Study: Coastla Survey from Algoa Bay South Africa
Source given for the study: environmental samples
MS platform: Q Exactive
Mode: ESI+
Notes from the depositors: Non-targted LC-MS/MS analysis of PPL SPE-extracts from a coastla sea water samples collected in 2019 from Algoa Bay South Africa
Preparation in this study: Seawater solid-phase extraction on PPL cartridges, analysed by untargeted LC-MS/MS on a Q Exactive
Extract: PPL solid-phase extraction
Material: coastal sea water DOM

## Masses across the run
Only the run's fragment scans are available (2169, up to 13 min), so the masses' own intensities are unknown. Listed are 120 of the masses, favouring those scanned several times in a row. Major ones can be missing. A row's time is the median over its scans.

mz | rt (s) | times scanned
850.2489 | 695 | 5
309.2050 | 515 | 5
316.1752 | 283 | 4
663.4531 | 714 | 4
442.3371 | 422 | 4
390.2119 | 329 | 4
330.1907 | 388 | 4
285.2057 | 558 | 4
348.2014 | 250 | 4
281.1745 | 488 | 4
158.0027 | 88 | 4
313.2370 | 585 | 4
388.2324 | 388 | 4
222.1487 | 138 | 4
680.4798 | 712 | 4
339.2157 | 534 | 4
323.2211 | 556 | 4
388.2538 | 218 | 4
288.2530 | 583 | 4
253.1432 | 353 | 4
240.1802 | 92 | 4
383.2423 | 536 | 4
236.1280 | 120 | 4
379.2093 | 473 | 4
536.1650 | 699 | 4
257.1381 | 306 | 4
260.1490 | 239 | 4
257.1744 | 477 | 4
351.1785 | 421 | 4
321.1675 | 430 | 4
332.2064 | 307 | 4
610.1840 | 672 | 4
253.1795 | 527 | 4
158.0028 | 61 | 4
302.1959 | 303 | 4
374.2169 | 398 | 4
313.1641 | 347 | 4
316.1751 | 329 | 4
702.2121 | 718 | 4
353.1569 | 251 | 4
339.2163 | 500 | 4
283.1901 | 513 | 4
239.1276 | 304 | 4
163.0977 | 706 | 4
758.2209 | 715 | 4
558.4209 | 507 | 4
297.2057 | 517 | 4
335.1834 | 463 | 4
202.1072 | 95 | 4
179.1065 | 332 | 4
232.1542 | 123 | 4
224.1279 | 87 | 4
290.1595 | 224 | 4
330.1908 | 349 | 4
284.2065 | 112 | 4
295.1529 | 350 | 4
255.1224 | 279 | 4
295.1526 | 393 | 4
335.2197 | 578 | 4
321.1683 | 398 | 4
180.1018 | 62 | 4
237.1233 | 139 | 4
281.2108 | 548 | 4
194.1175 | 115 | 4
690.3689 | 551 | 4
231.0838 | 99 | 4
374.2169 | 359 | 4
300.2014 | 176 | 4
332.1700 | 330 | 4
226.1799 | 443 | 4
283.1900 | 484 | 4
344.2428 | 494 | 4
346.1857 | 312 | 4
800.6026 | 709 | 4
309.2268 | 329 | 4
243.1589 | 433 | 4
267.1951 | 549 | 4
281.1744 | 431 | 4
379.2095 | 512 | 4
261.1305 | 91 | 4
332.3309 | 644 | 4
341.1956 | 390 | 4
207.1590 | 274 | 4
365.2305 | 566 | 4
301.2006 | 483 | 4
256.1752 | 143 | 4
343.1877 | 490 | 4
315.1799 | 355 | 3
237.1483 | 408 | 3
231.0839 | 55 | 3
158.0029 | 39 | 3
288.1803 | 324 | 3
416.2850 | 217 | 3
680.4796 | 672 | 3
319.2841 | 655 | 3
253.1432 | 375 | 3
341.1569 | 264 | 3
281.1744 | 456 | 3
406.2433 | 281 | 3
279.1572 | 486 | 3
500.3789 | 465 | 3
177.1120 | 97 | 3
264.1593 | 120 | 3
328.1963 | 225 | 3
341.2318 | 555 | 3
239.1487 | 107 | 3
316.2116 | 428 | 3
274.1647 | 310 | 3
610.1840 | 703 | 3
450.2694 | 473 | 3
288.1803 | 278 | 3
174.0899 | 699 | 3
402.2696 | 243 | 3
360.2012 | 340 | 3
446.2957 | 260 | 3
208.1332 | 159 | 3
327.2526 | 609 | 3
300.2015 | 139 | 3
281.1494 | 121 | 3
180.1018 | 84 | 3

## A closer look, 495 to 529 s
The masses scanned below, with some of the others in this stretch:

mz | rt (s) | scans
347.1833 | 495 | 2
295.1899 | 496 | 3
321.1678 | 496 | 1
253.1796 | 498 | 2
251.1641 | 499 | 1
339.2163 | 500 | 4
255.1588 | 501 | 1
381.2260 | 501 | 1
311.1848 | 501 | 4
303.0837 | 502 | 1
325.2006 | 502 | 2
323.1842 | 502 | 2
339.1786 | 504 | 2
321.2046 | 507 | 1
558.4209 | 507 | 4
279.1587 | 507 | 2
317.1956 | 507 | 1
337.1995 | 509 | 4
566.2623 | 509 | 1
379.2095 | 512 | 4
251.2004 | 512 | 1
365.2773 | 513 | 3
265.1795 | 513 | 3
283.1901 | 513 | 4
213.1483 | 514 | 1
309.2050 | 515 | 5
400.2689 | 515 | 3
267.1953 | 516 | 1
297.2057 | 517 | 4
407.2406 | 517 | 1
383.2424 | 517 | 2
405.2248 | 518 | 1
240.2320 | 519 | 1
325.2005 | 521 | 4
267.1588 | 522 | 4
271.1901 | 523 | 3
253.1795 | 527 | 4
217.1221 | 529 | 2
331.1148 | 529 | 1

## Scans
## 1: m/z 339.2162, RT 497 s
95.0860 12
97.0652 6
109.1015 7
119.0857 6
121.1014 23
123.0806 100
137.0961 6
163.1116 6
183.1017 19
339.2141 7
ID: Composition C19H31O5+; not identified further. Estimated probability 1.00.
Peak formulas, by exact mass:
95.0860 C7H11+
97.0652 C6H9O+
109.1015 C8H13+
119.0857 C9H11+
163.1116 C11H15O+
183.1017 C10H15O3+
339.2141 C19H31O5+ precursor

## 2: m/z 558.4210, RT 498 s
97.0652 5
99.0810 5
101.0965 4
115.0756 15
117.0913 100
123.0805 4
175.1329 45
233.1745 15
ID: Tentatively PPG (9), CC(O)COC(C)COC(C)COC(C)COC(C)COC(C)COC(C)COC(C)COC(C)CO (C27H56O10, [M+NH4]+). Estimated probability 0.66. Class: Organooxygen compounds.
Peak formulas, by exact mass:
97.0652 C6H9O+
99.0810 C6H11O+
101.0965 C6H13O+
115.0756 C6H11O2+
117.0913 C6H13O2+
175.1329 C9H19O3+
233.1745 C12H25O4+
Candidates for C27H56O10 [M+NH4]+, with the chance of each:
0.66 PPG (9), CC(O)COC(C)COC(C)COC(C)COC(C)COC(C)COC(C)COC(C)COC(C)CO
0.34 other

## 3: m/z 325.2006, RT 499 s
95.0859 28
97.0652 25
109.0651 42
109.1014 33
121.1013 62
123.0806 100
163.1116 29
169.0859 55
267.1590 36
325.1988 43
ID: Composition C18H29O5+; not identified further. Estimated probability 0.99.
Peak formulas, by exact mass:
95.0859 C7H11+
97.0652 C6H9O+
109.0651 C7H9O+
109.1014 C8H13+
163.1116 C11H15O+
169.0859 C9H13O3+
267.1590 C15H23O4+ loss of C3H6O
325.1988 C18H29O5+ precursor

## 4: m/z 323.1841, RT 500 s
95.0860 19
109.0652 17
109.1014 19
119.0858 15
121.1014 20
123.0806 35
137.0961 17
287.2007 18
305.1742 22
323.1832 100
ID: Neutral losses: H2O to 305.1742. By mass alone: 119.0858 C9H11+, 109.1014 C8H13+, 109.0652 C7H9O+, 95.0860 C7H11+.

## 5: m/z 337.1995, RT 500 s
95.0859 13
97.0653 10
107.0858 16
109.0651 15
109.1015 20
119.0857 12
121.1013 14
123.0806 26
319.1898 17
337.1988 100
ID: Neutral losses: H2O to 319.1898. By mass alone: 119.0857 C9H11+, 109.1015 C8H13+, 109.0651 C7H9O+, 107.0858 C8H11+, 97.0653 C6H9O+, 95.0859 C7H11+.

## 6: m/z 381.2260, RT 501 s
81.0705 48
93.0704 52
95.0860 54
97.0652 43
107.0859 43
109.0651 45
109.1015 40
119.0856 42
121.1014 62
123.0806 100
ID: Composition C21H33O6+; not identified further. Estimated probability 0.99.
Peak formulas, by exact mass:
81.0705 C6H9+
93.0704 C7H9+
95.0860 C7H11+
97.0652 C6H9O+
107.0859 C8H11+
109.0651 C7H9O+
109.1015 C8H13+
119.0856 C9H11+

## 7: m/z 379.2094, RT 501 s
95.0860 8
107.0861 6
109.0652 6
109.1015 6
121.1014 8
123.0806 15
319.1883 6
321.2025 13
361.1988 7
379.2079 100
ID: Neutral losses: H2O to 361.1988, C2H4O2 to 319.1883. By mass alone: 109.1015 C8H13+, 109.0652 C7H9O+, 107.0861 C8H11+, 95.0860 C7H11+.

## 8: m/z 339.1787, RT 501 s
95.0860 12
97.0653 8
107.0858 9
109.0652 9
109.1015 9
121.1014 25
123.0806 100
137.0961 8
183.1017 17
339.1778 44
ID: By mass alone: 109.1015 C8H13+, 109.0652 C7H9O+, 107.0858 C8H11+, 97.0653 C6H9O+, 95.0860 C7H11+. Ranked ion formulas (unconfirmed): C12H28N4O5P+ 0.18. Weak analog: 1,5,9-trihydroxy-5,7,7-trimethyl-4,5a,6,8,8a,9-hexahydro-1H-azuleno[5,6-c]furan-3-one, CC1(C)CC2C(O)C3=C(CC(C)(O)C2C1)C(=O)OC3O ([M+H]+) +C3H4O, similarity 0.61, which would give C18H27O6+.

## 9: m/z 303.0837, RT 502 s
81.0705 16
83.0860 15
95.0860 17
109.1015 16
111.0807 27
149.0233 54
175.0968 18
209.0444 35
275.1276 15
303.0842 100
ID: Ion formula probably C14H16NaO6+. Estimated probability 0.65.
Peak formulas, by exact mass:
81.0705 C6H9+
83.0860 C6H11+
95.0860 C7H11+
109.1015 C8H13+
111.0807 C7H11O+
149.0233 C8H5O3+
209.0444 C10H9O5+ loss of C4H7NaO
303.0842 C14H16NaO6+ precursor

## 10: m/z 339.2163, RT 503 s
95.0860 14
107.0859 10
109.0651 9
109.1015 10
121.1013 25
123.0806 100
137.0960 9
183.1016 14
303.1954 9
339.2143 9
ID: Composition C19H31O5+; not identified further. Estimated probability 1.00.
Peak formulas, by exact mass:
95.0860 C7H11+
107.0859 C8H11+
109.0651 C7H9O+
109.1015 C8H13+
183.1016 C10H15O3+
303.1954 C19H27O3+ loss of 2 H2O
339.2143 C19H31O5+ precursor

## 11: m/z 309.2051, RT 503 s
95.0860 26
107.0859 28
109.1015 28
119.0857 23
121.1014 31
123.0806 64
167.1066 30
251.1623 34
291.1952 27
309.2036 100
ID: Neutral losses: H2O to 291.1952. By mass alone: 119.0857 C9H11+, 109.1015 C8H13+, 107.0859 C8H11+, 95.0860 C7H11+.

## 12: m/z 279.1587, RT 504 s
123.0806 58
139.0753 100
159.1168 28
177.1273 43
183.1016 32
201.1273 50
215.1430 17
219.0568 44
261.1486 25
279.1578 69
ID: Ion formula probably C16H23O4+. May be an in-source fragment. Estimated probability 0.84.
Peak formulas, by exact mass:
139.0753 C8H11O2+
159.1168 C12H15+
177.1273 C12H17O+
183.1016 C10H15O3+ loss of C6H8O
201.1273 C14H17O+ loss of C2H6O3
215.1430 C15H19O+ loss of CH2O2 + H2O
261.1486 C16H21O3+ loss of H2O
279.1578 C16H23O4+ precursor

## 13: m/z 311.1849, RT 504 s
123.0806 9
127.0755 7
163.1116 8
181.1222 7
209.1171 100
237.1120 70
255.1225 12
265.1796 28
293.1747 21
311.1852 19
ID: Composition C17H27O5+; not identified further. Estimated probability 0.94.
Peak formulas, by exact mass:
127.0755 C7H11O2+
163.1116 C11H15O+
181.1222 C11H17O2+
209.1171 C12H17O3+
237.1120 C13H17O4+ loss of C4H10O
255.1225 C13H19O5+ loss of C4H8
265.1796 C16H25O3+ loss of CH2O2
293.1747 C17H25O4+ loss of H2O
311.1852 C17H27O5+ precursor

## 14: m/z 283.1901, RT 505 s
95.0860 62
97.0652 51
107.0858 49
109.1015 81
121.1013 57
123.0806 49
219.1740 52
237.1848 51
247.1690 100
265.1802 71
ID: Composition C16H27O4+; not identified further. This ion alone may not settle the call. Estimated probability 0.97.
Peak formulas, by exact mass:
95.0860 C7H11+
97.0652 C6H9O+
107.0858 C8H11+
109.1015 C8H13+
219.1740 C15H23O+ loss of CH2O2 + H2O
237.1848 C15H25O2+ loss of CH2O2
247.1690 C16H23O2+ loss of 2 H2O
265.1802 C16H25O3+ loss of H2O

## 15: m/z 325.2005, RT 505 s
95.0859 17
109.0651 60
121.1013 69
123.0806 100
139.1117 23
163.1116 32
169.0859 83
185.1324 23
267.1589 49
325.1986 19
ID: Composition C18H29O5+; not identified further. Estimated probability 0.99.
Peak formulas, by exact mass:
95.0859 C7H11+
109.0651 C7H9O+
139.1117 C9H15O+
163.1116 C11H15O+
169.0859 C9H13O3+
267.1589 C15H23O4+ loss of C3H6O
325.1986 C18H29O5+ precursor

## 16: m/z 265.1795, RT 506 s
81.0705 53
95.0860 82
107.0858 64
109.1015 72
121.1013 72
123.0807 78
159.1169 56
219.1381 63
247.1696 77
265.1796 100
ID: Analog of alpha-Cyperone (C=C(C)C1C=C2C(C)C(=O)CCC2(C)CC1); mass difference +46.0055, +CH2O2. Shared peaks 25, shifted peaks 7. So [M+H]+ of C16H24O3. Treat the relationship as a lead only.
Peak formulas, by exact mass:
81.0705 C6H9+
95.0860 C7H11+
107.0858 C8H11+
109.1015 C8H13+
159.1169 C12H15+
219.1381 C14H19O2+ loss of C2H6O
247.1696 C16H23O2+ loss of H2O
265.1796 C16H25O3+ precursor

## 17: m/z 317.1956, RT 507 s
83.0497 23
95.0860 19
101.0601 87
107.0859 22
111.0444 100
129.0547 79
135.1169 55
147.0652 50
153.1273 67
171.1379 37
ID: C16H29O6+; most likely C16H28O6 as [M+H]+. No structure assigned. Estimated probability 0.95.
Peak formulas, by exact mass:
83.0497 C5H7O+
95.0860 C7H11+
101.0601 C5H9O2+
107.0859 C8H11+
111.0444 C6H7O2+
129.0547 C6H9O3+
135.1169 C10H15+
147.0652 C6H11O4+
153.1273 C10H17O+
171.1379 C10H19O2+

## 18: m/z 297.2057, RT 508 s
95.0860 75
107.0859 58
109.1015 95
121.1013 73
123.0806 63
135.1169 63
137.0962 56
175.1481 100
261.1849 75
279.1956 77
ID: Composition C17H29O4+; not identified further. Estimated probability 0.97.
Peak formulas, by exact mass:
95.0860 C7H11+
107.0859 C8H11+
109.1015 C8H13+
135.1169 C10H15+
175.1481 C13H19+
261.1849 C17H25O2+ loss of 2 H2O
279.1956 C17H27O3+ loss of H2O

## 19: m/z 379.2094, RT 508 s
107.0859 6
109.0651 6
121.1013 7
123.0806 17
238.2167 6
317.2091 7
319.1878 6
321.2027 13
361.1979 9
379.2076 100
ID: By mass alone: 109.0651 C7H9O+, 107.0859 C8H11+.

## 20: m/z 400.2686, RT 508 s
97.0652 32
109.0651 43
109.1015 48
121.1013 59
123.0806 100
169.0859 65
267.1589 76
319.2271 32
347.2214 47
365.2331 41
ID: C21H38NO6+; most likely C21H34O6 as [M+NH4]+. No structure assigned. Estimated probability 0.93.
Peak formulas, by exact mass:
97.0652 C6H9O+
109.0651 C7H9O+
109.1015 C8H13+
169.0859 C9H13O3+
267.1589 C15H23O4+
319.2271 C20H31O3+
347.2214 C21H31O4+ loss of 2 H2O + NH3
365.2331 C21H33O5+ loss of H2O + NH3

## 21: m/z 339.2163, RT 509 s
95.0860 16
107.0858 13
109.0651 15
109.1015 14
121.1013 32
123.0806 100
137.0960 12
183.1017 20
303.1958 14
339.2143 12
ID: Composition C19H31O5+; not identified further. Estimated probability 1.00.
Peak formulas, by exact mass:
95.0860 C7H11+
107.0858 C8H11+
109.0651 C7H9O+
109.1015 C8H13+
183.1017 C10H15O3+
303.1958 C19H27O3+ loss of 2 H2O
339.2143 C19H31O5+ precursor

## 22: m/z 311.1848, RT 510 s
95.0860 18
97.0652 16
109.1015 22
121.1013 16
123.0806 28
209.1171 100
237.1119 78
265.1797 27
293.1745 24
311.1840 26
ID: Composition C17H27O5+; not identified further. Estimated probability 0.90.
Peak formulas, by exact mass:
95.0860 C7H11+
97.0652 C6H9O+
109.1015 C8H13+
209.1171 C12H17O3+
237.1119 C13H17O4+ loss of C4H10O
265.1797 C16H25O3+ loss of CH2O2
293.1745 C17H25O4+ loss of H2O
311.1840 C17H27O5+ precursor

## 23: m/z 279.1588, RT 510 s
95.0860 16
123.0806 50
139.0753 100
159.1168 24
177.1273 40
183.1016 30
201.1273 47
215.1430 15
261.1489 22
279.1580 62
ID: Composition C16H23O4+; not identified further. Estimated probability 1.00.
Peak formulas, by exact mass:
95.0860 C7H11+
139.0753 C8H11O2+
159.1168 C12H15+
177.1273 C12H17O+
183.1016 C10H15O3+ loss of C6H8O
201.1273 C14H17O+ loss of C2H6O3
215.1430 C15H19O+ loss of CH2O2 + H2O
261.1489 C16H21O3+ loss of H2O
279.1580 C16H23O4+ precursor

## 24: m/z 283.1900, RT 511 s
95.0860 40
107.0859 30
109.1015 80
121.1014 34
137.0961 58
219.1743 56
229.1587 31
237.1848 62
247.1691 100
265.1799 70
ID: Composition C16H27O4+; not identified further. Estimated probability 1.00.
Peak formulas, by exact mass:
95.0860 C7H11+
107.0859 C8H11+
109.1015 C8H13+
219.1743 C15H23O+ loss of CH2O2 + H2O
229.1587 C16H21O+ loss of 3 H2O
237.1848 C15H25O2+ loss of CH2O2
247.1691 C16H23O2+ loss of 2 H2O
265.1799 C16H25O3+ loss of H2O

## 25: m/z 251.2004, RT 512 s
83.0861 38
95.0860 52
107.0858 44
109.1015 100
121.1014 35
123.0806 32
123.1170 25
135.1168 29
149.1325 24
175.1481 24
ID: Composition C16H27O2+; not identified further. Estimated probability 1.00.
Peak formulas, by exact mass:
83.0861 C6H11+
95.0860 C7H11+
107.0858 C8H11+
109.1015 C8H13+
123.1170 C9H15+
135.1168 C10H15+
149.1325 C11H17+
175.1481 C13H19+ loss of C3H8O2

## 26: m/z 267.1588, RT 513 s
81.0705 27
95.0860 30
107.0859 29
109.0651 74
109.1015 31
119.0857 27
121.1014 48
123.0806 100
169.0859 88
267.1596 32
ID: Composition C15H23O4+; not identified further. Estimated probability 1.00.
Peak formulas, by exact mass:
81.0705 C6H9+
95.0860 C7H11+
107.0859 C8H11+
109.0651 C7H9O+
109.1015 C8H13+
119.0857 C9H11+
169.0859 C9H13O3+ loss of C6H10O
267.1596 C15H23O4+ precursor

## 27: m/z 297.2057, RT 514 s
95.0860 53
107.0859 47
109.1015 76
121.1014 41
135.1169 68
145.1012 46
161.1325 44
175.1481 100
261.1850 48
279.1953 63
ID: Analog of Verrucarol (CC1=CC2OC3CC(O)C(C)(C2(CO)CC1)C31CO1); mass difference +30.0470, +C2H6. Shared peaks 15, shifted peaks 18. Formula C17H28O4, [M+H]+. The formula is firmer than the structure.
Peak formulas, by exact mass:
95.0860 C7H11+
107.0859 C8H11+
109.1015 C8H13+
135.1169 C10H15+
145.1012 C11H13+
161.1325 C12H17+
175.1481 C13H19+
261.1850 C17H25O2+ loss of 2 H2O
279.1953 C17H27O3+ loss of H2O

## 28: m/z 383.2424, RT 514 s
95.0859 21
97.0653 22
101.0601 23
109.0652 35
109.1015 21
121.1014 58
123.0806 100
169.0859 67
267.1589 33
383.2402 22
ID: Comes out with scan 20, and the two masses fit one molecule, C21H34O6, as [M+NH4]+ there and [M+H]+ here. That would make the ion C21H35O6+.
Peak formulas, by exact mass:
95.0859 C7H11+
97.0653 C6H9O+
101.0601 C5H9O2+
109.0652 C7H9O+
109.1015 C8H13+
169.0859 C9H13O3+
267.1589 C15H23O4+
383.2402 C21H35O6+ precursor

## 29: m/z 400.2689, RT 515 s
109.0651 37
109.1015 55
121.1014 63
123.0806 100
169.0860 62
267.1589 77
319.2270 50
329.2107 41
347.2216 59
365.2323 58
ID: C21H38NO6+; most likely C21H34O6 as [M+NH4]+. No structure assigned. Estimated probability 0.94.
Peak formulas, by exact mass:
109.0651 C7H9O+
109.1015 C8H13+
169.0860 C9H13O3+
267.1589 C15H23O4+
319.2270 C20H31O3+
329.2107 C21H29O3+
347.2216 C21H31O4+ loss of 2 H2O + NH3
365.2323 C21H33O5+ loss of H2O + NH3

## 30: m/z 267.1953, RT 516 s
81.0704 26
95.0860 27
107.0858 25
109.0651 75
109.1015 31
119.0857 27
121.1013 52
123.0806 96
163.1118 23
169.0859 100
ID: Composition C16H27O3+; not identified further. Estimated probability 0.97.
Peak formulas, by exact mass:
81.0704 C6H9+
95.0860 C7H11+
107.0858 C8H11+
109.0651 C7H9O+
109.1015 C8H13+
119.0857 C9H11+
163.1118 C11H15O+
169.0859 C9H13O3+ loss of C7H14

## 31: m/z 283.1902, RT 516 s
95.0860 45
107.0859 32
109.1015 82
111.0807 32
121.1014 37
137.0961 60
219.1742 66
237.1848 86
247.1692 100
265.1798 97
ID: Composition C16H27O4+; not identified further. Estimated probability 1.00.
Peak formulas, by exact mass:
95.0860 C7H11+
107.0859 C8H11+
109.1015 C8H13+
111.0807 C7H11O+
219.1742 C15H23O+ loss of CH2O2 + H2O
237.1848 C15H25O2+ loss of CH2O2
247.1692 C16H23O2+ loss of 2 H2O
265.1798 C16H25O3+ loss of H2O

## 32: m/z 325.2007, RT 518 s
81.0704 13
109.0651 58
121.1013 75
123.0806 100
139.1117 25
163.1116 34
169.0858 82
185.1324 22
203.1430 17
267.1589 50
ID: Composition C18H29O5+; not identified further. Estimated probability 0.99.
Peak formulas, by exact mass:
81.0704 C6H9+
109.0651 C7H9O+
139.1117 C9H15O+
163.1116 C11H15O+
169.0858 C9H13O3+
203.1430 C14H19O+
267.1589 C15H23O4+ loss of C3H6O

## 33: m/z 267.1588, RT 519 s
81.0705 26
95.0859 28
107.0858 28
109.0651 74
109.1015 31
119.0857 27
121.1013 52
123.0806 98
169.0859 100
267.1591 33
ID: Composition C15H23O4+; not identified further. Estimated probability 1.00.
Peak formulas, by exact mass:
81.0705 C6H9+
95.0859 C7H11+
107.0858 C8H11+
109.0651 C7H9O+
109.1015 C8H13+
119.0857 C9H11+
169.0859 C9H13O3+ loss of C6H10O
267.1591 C15H23O4+ precursor

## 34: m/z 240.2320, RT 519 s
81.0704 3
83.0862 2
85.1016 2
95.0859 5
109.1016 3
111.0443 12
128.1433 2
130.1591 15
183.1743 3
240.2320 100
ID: Composition C15H30NO+; not identified further. Estimated probability 0.97.
Peak formulas, by exact mass:
81.0704 C6H9+
83.0862 C6H11+
85.1016 C6H13+
95.0859 C7H11+
109.1016 C8H13+
128.1433 C8H18N+
130.1591 C8H20N+
183.1743 C12H23O+ loss of C3H7N
240.2320 C15H30NO+ precursor

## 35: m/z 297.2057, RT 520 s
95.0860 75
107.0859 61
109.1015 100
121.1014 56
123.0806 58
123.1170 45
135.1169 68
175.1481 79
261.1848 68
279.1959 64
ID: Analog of Verrucarol (CC1=CC2OC3CC(O)C(C)(C2(CO)CC1)C31CO1); mass difference +30.0470, +C2H6. 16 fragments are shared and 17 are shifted. Formula C17H28O4, [M+H]+. The link is tentative.
Peak formulas, by exact mass:
95.0860 C7H11+
107.0859 C8H11+
109.1015 C8H13+
123.1170 C9H15+
135.1169 C10H15+
175.1481 C13H19+
261.1848 C17H25O2+ loss of 2 H2O
279.1959 C17H27O3+ loss of H2O

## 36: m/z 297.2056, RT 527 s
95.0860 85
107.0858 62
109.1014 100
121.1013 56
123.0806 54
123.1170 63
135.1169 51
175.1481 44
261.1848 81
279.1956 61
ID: Composition C17H29O4+; not identified further. Estimated probability 0.97.
Peak formulas, by exact mass:
95.0860 C7H11+
107.0858 C8H11+
109.1014 C8H13+
123.1170 C9H15+
135.1169 C10H15+
175.1481 C13H19+
261.1848 C17H25O2+ loss of 2 H2O
279.1956 C17H27O3+ loss of H2O

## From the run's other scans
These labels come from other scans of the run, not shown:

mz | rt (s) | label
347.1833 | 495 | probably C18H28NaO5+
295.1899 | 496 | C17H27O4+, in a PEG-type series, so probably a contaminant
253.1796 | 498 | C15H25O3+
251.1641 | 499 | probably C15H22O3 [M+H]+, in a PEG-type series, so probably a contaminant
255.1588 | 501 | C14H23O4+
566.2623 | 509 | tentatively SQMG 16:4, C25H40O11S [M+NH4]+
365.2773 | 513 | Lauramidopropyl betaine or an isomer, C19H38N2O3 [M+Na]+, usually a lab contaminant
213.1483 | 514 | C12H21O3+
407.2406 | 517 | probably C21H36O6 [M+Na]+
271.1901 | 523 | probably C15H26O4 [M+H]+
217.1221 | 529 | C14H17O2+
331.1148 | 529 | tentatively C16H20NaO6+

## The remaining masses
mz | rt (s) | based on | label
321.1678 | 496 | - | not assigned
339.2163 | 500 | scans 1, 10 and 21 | C19H31O5+, in a PEG-type series, so probably a contaminant
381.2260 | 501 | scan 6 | C21H33O6+
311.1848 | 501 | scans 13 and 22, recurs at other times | C17H27O5+ (perhaps background, or a peak's tail)
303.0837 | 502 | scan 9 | tentatively C14H16NaO6+
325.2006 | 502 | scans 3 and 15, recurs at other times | C18H29O5+ (perhaps background, or a peak's tail)
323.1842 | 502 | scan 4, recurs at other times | not assigned (perhaps background, or a peak's tail)
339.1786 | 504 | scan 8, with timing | probably [M+Na]+ of the molecule that gives 317.1956 (C16H28O6)
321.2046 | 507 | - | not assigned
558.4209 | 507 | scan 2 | tentatively PPG (9), C27H56O10 [M+NH4]+, usually a lab contaminant
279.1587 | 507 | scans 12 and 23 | tentatively C16H23O4+
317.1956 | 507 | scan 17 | probably C16H28O6 [M+H]+
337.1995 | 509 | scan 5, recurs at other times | not assigned (perhaps background, or a peak's tail)
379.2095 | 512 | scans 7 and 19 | not assigned
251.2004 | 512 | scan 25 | C16H27O2+
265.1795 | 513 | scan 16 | probably C16H24O3 [M+H]+
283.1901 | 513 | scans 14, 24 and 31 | probably C16H27O4+
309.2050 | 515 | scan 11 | not assigned
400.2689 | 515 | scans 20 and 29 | probably C21H34O6 [M+NH4]+
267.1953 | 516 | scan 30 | C16H27O3+
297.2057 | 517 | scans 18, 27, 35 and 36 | probably C17H28O4 [M+H]+
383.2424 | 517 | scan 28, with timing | probably [M+H]+ of the molecule that gives 400.2689 (C21H34O6)
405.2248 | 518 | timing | probably [M+Na]+ of the molecule that gives 400.2689 (C21H34O6)
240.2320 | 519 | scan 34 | C15H30NO+
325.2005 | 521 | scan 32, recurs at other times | C18H29O5+ (perhaps background, or a peak's tail)
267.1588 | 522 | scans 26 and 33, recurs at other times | C15H23O4+ (perhaps background, or a peak's tail)
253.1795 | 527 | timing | probably [M+H-H2O]+ of the molecule that gives 271.1901 (C15H26O4)

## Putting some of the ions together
- At 507 s, 2 masses probably come from one molecule, C16H28O6: 317.1956 [M+H]+ and 339.1786 [M+Na]+.
- At 515 s, 3 masses probably come from one molecule, C21H34O6: 400.2689 [M+NH4]+, 383.2424 [M+H]+ and 405.2248 [M+Na]+.
- At 523 s, 2 masses probably come from one molecule, C15H26O4: 271.1901 [M+H]+ and 253.1795 [M+H-H2O]+.